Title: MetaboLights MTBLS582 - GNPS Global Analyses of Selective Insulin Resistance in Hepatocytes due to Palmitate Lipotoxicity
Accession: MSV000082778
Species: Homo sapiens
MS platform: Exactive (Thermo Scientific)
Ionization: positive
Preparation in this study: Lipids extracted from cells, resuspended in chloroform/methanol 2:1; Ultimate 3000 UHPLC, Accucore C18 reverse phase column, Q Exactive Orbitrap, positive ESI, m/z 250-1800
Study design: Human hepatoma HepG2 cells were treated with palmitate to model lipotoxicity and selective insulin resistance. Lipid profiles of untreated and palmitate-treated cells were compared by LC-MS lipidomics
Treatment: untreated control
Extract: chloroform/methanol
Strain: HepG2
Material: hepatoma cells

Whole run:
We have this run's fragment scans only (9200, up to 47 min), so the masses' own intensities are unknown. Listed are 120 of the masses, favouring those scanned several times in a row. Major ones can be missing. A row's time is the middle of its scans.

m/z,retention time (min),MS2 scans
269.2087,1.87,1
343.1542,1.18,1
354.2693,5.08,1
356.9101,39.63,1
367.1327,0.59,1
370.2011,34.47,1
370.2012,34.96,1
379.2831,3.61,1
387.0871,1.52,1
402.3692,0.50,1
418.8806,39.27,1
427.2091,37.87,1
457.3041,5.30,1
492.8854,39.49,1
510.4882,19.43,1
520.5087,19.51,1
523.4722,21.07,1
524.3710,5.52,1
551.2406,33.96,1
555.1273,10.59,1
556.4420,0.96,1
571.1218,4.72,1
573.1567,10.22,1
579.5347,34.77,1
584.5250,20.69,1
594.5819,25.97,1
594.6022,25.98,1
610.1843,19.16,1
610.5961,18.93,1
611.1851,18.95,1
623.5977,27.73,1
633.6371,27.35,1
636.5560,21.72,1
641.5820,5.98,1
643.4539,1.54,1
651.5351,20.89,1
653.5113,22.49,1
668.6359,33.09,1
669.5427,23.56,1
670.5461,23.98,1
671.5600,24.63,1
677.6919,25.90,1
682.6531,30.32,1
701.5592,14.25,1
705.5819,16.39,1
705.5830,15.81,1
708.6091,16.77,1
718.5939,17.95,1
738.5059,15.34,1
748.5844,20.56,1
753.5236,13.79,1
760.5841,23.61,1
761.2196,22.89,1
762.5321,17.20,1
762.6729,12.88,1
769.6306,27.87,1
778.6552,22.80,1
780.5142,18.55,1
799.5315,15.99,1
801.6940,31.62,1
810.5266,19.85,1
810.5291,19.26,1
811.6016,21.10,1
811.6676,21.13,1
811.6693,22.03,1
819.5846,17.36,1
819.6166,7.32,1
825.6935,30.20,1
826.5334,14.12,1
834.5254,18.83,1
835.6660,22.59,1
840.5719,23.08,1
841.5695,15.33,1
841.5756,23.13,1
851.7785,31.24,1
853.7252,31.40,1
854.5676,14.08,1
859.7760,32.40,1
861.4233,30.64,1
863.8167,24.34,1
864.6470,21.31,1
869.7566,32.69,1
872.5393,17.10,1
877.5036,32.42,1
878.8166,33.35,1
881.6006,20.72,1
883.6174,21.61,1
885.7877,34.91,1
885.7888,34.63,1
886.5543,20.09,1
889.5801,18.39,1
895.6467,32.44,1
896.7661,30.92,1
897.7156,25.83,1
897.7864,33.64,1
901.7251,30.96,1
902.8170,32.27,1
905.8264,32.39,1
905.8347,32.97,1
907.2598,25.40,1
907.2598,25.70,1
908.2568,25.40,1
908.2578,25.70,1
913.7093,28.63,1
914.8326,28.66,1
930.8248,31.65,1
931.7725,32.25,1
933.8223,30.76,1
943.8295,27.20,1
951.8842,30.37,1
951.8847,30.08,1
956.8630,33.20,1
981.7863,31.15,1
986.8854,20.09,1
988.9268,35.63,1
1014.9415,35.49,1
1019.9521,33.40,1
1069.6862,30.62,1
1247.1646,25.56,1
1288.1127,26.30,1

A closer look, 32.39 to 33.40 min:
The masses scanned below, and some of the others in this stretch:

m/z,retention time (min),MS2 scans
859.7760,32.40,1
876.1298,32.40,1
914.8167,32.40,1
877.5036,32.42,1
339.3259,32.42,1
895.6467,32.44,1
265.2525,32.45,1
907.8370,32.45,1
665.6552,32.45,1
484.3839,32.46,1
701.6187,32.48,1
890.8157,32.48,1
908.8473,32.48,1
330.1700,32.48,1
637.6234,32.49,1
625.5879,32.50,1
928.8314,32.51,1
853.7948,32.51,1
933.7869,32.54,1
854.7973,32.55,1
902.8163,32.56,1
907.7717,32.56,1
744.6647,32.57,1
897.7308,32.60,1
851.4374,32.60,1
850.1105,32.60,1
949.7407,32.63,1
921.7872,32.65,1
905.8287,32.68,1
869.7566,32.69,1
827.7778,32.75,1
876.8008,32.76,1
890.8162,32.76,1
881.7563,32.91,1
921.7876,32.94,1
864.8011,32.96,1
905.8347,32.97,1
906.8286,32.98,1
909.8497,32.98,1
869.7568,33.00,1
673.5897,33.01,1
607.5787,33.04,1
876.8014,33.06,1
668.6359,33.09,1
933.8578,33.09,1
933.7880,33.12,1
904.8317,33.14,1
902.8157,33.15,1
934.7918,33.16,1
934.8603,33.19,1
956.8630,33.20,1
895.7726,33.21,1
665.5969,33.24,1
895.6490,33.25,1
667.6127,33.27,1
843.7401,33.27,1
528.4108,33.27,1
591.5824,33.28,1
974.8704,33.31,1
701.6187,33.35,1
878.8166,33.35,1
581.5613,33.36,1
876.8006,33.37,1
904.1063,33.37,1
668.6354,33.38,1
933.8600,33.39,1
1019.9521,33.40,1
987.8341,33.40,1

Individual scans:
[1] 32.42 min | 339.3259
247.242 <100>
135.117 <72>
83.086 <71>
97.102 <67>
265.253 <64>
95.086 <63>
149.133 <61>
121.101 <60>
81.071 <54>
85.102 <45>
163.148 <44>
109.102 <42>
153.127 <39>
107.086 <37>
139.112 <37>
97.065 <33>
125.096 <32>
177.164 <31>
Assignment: Composition C22H43O2+; not identified further. (p = 1.00) Likely class: Fatty Acyls.

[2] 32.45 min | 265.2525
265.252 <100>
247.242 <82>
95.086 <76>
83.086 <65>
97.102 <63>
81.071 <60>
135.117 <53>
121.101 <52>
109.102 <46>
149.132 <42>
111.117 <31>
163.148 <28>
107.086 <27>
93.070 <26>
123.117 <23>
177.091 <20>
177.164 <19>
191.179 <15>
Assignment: Precursor loses H2O to 247.242. Composition C18H33O+; not identified further. (p = 1.00) Likely class: Fatty Acyls.

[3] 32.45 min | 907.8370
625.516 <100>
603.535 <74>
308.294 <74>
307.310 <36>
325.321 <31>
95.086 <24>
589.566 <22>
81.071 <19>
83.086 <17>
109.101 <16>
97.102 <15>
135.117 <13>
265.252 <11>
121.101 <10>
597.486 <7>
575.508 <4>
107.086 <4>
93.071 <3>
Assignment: Fragments with one fitting formula: 109.101 C8H13+, 97.102 C7H13+, 95.086 C7H11+, 83.086 C6H11+, 81.071 C6H9+. Formula: undetermined. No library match.

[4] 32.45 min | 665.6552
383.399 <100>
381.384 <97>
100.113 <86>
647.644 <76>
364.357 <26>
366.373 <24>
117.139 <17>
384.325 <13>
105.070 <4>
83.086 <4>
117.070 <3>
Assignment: Assigned ions: 117.139 C6H17N2+, 105.070 C8H9+, 100.113 C6H14N+, 83.086 C6H11+. Ion C42H85N2O3+, likely [M+H]+ of C42H84N2O3; structure open.

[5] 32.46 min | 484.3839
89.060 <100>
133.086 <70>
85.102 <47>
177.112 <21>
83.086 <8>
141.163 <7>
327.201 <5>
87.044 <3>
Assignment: [M+NH4]+ of C24H50O8; a weak lead is CCCCCCCCCCOCCOCCOCCOCCOCCOCCOCCO or something close to it. (p = 0.53) Likely class: Organooxygen compounds.

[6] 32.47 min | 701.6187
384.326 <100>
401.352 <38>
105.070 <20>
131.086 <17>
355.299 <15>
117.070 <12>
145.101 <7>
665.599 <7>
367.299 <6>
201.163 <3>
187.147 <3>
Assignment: Fragments: 131.086 C10H11+, 105.070 C8H9+. Best ion formula, uncertain: C44H81N2O4+. (p = 0.67). Likely class: Fatty Acyls.
Structure candidates for C44H80N2O4 [M+H]+, most likely first:
CCCCCCC(O)CCCCCCCCCCC(=O)NCc1cccc(CNC(=O)CCCCCCCCCCC(O)CCCCCC)c1: 0.42
not listed: 0.58

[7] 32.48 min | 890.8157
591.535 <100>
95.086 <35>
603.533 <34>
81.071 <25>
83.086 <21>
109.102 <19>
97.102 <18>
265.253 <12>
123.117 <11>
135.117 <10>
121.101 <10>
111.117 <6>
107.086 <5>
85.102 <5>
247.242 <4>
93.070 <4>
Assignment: Composition C56H108NO6+; not identified further. (p = 1.00) Likely class: Glycerolipids.

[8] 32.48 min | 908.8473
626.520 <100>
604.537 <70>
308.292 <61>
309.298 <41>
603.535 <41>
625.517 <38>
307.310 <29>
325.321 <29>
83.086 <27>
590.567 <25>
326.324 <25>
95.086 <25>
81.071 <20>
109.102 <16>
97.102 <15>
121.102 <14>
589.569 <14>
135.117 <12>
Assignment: Fragments with one fitting formula: 109.102 C8H13+, 97.102 C7H13+, 95.086 C7H11+, 83.086 C6H11+, 81.071 C6H9+. Formula: undetermined. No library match.

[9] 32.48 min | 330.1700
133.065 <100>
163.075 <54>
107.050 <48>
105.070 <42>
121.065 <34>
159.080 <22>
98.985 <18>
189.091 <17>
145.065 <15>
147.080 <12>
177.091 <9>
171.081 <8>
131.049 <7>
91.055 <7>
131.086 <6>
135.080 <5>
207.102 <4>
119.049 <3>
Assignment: Fragment formulas: 163.075 C10H11O2+, 159.080 C11H11O+, 133.065 C9H9O+, 121.065 C8H9O+, 107.050 C7H7O+, 105.070 C8H9+. [M+NH4]+ of C19H20O4; a weak lead is c1cc(OCC2CO2)ccc1Cc1ccc(OCC2CO2)cc1 or something close to it. (p = 0.57). Likely class: Benzene and substituted derivatives.
Structure candidates for C19H20O4 [M+NH4]+, most likely first:
c1cc(OCC2CO2)ccc1Cc1ccc(OCC2CO2)cc1: 0.18
c1ccc(OCC2CO2)c(Cc2ccccc2OCC2CO2)c1: 0.12
c1ccc(OCC2CO2)c(Cc2ccc(OCC3CO3)cc2)c1: 0.07
not listed: 0.63

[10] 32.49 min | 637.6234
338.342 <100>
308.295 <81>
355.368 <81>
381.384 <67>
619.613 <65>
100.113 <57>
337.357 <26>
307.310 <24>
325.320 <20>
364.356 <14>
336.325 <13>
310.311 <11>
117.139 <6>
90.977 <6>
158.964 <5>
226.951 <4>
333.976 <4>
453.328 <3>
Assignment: Ion C40H81N2O3+, likely [M+H]+ of C40H80N2O3; structure open.

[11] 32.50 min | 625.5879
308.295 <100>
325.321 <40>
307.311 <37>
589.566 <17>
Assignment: Composition C38H77N2O4+; not identified further.

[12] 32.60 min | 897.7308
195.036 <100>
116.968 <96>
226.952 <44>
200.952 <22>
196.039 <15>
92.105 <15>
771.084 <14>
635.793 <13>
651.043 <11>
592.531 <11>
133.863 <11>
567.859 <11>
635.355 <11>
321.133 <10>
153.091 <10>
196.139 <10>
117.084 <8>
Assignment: Composition C55H102KO6+; not identified further. Another ion of the same compound would help confirm this. Much of the strong signal is not assigned to this ion.

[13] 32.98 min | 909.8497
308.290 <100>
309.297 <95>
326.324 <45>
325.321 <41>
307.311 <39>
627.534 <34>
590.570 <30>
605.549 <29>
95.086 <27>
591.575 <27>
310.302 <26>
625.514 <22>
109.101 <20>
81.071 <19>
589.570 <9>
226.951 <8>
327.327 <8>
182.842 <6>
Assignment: Fragments with one fitting formula: 109.101 C8H13+, 95.086 C7H11+, 81.071 C6H9+. Formula: undetermined. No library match.

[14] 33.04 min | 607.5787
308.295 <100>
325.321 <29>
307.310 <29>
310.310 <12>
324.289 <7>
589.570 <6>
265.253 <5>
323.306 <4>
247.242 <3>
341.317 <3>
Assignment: Fragments: 589.570 C38H73N2O2+, 265.253 C18H33O+. Ion C38H75N2O3+, likely [M+H]+ of C38H74N2O3; structure open.

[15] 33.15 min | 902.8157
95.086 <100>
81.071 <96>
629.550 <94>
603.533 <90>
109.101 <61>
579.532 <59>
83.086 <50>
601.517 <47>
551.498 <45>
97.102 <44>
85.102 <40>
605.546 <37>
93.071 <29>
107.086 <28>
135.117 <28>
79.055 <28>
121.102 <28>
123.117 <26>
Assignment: Fragment formulas: 109.101 C8H13+, 95.086 C7H11+, 81.071 C6H9+. Ion C57H108NO6+, likely [M+NH4]+ of C57H104O6; structure open. (p = 0.95) Likely class: Glycerolipids.

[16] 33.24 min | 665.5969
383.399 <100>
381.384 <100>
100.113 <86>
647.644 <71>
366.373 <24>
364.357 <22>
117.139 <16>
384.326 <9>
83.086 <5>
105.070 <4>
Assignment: Fragments with one fitting formula: 117.139 C6H17N2+, 100.113 C6H14N+. Formula: undetermined. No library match.

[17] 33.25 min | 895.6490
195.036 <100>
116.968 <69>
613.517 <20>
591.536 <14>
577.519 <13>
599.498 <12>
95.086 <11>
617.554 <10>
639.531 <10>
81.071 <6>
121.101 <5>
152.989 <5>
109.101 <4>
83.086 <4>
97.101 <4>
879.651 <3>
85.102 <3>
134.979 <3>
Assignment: Fragments with one fitting formula: 121.101 C9H13+, 95.086 C7H11+, 81.071 C6H9+. Formula: undetermined. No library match.

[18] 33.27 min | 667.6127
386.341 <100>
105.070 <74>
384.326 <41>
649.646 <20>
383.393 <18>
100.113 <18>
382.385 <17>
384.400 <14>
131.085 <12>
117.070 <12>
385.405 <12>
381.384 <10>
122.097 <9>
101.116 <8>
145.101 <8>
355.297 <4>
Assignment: Fragments with one fitting formula: 122.097 C8H12N+, 105.070 C8H9+, 100.113 C6H14N+. Formula: undetermined. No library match.

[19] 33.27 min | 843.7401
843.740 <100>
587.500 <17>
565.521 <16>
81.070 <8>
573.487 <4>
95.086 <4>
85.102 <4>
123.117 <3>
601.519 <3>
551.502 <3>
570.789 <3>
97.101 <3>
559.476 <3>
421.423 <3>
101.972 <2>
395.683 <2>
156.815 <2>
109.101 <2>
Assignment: Composition C52H100NaO6+; not identified further. (p = 0.99)

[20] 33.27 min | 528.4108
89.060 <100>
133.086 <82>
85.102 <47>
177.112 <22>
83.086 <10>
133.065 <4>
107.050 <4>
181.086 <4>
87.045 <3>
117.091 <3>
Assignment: [M+NH4]+ of C26H54O9; a weak lead is CCCCCCCCCCOCCOCCOCCOCCOCCOCCOCCOCCO or something close to it. (p = 0.69) Likely class: Organooxygen compounds.

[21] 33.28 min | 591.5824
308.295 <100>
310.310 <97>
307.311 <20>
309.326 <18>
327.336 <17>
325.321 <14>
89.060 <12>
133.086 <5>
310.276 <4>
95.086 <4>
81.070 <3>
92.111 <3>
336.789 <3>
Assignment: Ion C38H75N2O2+, likely [M+H]+ of C38H74N2O2; structure open.

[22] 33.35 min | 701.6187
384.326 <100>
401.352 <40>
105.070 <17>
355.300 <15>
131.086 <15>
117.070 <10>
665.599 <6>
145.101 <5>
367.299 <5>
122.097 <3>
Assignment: Assigned ions: 665.599 C44H77N2O2+, 131.086 C10H11+, 117.070 C9H9+, 105.070 C8H9+. Best ion formula, uncertain: C44H81N2O4+. (p = 0.67).
Structure candidates for C44H80N2O4 [M+H]+, most likely first:
CCCCCCC(O)CCCCCCCCCCC(=O)NCc1cccc(CNC(=O)CCCCCCCCCCC(O)CCCCCC)c1: 0.42
not listed: 0.58

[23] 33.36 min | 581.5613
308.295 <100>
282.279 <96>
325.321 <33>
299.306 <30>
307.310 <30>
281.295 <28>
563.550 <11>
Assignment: Ion C36H73N2O3+, likely [M+H]+ of C36H72N2O3; structure open.

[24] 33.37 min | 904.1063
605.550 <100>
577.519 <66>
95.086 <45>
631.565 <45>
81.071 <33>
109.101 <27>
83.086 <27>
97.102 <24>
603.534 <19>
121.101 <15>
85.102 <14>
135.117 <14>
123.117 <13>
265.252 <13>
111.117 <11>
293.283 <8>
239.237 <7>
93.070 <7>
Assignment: Fragments with one fitting formula: 109.101 C8H13+, 97.102 C7H13+, 95.086 C7H11+, 83.086 C6H11+, 81.071 C6H9+. Formula: undetermined. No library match.

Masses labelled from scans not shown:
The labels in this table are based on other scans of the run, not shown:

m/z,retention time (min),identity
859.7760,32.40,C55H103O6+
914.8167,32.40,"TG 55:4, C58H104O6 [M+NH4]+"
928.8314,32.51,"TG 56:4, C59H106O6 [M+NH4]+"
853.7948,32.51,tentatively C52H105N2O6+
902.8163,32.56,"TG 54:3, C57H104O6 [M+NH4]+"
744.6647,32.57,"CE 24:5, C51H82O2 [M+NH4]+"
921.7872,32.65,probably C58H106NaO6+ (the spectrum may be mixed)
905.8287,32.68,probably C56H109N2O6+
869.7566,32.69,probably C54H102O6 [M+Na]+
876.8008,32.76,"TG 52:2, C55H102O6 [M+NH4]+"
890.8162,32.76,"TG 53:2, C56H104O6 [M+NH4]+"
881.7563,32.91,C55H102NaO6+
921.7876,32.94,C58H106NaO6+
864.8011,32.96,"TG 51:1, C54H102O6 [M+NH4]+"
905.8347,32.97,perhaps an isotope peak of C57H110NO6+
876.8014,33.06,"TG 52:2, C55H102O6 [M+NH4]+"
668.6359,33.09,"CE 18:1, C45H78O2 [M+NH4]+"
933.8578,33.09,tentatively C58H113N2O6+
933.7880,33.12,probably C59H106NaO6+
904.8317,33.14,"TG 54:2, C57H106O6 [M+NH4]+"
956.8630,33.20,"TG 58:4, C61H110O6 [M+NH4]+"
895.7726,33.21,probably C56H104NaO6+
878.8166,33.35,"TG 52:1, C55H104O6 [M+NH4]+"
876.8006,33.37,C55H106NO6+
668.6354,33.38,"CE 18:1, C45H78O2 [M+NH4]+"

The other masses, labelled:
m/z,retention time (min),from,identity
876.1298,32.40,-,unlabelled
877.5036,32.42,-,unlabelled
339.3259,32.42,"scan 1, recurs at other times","C22H43O2+ (perhaps background, or a peak's tail)"
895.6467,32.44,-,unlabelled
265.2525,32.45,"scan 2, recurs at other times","C18H33O+ (perhaps background, or a peak's tail)"
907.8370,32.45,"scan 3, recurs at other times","unlabelled (perhaps background, or a peak's tail)"
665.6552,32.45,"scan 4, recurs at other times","probably C42H84N2O3 [M+H]+ (perhaps background, or a peak's tail)"
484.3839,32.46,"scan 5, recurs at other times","tentatively CCCCCCCCCCOCCOCCOCCOCCOCCOCCOCCO or an isomer, C24H50O8 [M+NH4]+, usually a lab contaminant (perhaps background, or a peak's tail)"
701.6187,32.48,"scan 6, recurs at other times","tentatively C44H81N2O4+ (perhaps background, or a peak's tail)"
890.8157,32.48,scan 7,C56H108NO6+
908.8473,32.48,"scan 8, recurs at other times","unlabelled (perhaps background, or a peak's tail)"
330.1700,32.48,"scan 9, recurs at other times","tentatively c1cc(OCC2CO2)ccc1Cc1ccc(OCC2CO2)cc1 or an isomer, C19H20O4 [M+NH4]+, usually a lab contaminant (perhaps background, or a peak's tail)"
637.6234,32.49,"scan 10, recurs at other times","probably C40H80N2O3 [M+H]+ (perhaps background, or a peak's tail)"
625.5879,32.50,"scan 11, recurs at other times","probably C38H77N2O4+ (perhaps background, or a peak's tail)"
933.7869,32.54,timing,probably [M+Na]+ of the molecule that gives 928.8314 (TG 56:4)
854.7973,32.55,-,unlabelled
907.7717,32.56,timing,probably [M+Na]+ of the molecule that gives 902.8163 (TG 54:3)
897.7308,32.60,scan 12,probably C55H102KO6+ (the spectrum may be mixed)
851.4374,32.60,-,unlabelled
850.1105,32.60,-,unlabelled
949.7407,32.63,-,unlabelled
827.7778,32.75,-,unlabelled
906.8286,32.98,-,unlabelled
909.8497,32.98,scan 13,unlabelled
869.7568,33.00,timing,probably [M+Na]+ of the molecule that gives 864.8011 (TG 51:1)
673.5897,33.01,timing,probably [M+Na]+ of the molecule that gives 668.6359 (CE 18:1)
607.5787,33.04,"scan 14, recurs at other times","probably C38H74N2O3 [M+H]+ (perhaps background, or a peak's tail)"
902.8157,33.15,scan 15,probably C57H104O6 [M+NH4]+
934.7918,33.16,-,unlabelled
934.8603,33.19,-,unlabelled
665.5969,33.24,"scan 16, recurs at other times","unlabelled (perhaps background, or a peak's tail)"
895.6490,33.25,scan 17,unlabelled
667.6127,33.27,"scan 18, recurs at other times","unlabelled (perhaps background, or a peak's tail)"
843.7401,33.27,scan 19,C52H100NaO6+
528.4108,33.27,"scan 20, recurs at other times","tentatively CCCCCCCCCCOCCOCCOCCOCCOCCOCCOCCOCCO or an isomer, C26H54O9 [M+NH4]+, usually a lab contaminant (perhaps background, or a peak's tail)"
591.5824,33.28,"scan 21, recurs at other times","probably C38H74N2O2 [M+H]+ (perhaps background, or a peak's tail)"
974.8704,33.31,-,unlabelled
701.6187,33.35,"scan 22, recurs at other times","tentatively C44H81N2O4+ (perhaps background, or a peak's tail)"
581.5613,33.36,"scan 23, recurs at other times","probably C36H72N2O3 [M+H]+ (perhaps background, or a peak's tail)"
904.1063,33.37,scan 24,unlabelled
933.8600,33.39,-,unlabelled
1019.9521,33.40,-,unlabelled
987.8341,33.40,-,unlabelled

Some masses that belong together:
- At 32.51 min, 2 masses probably come from one molecule, TG 56:4 (C59H106O6): 928.8314 [M+NH4]+ and 933.7869 [M+Na]+.
- At 32.56 min, 2 masses probably come from one molecule, TG 54:3 (C57H104O6): 902.8163 [M+NH4]+ and 907.7717 [M+Na]+.
- At 32.96 min, 2 masses probably come from one molecule, TG 51:1 (C54H102O6): 864.8011 [M+NH4]+ and 869.7568 [M+Na]+.
- At 33.09 min, 2 masses probably come from one molecule, CE 18:1 (C45H78O2): 668.6359 [M+NH4]+ and 673.5897 [M+Na]+.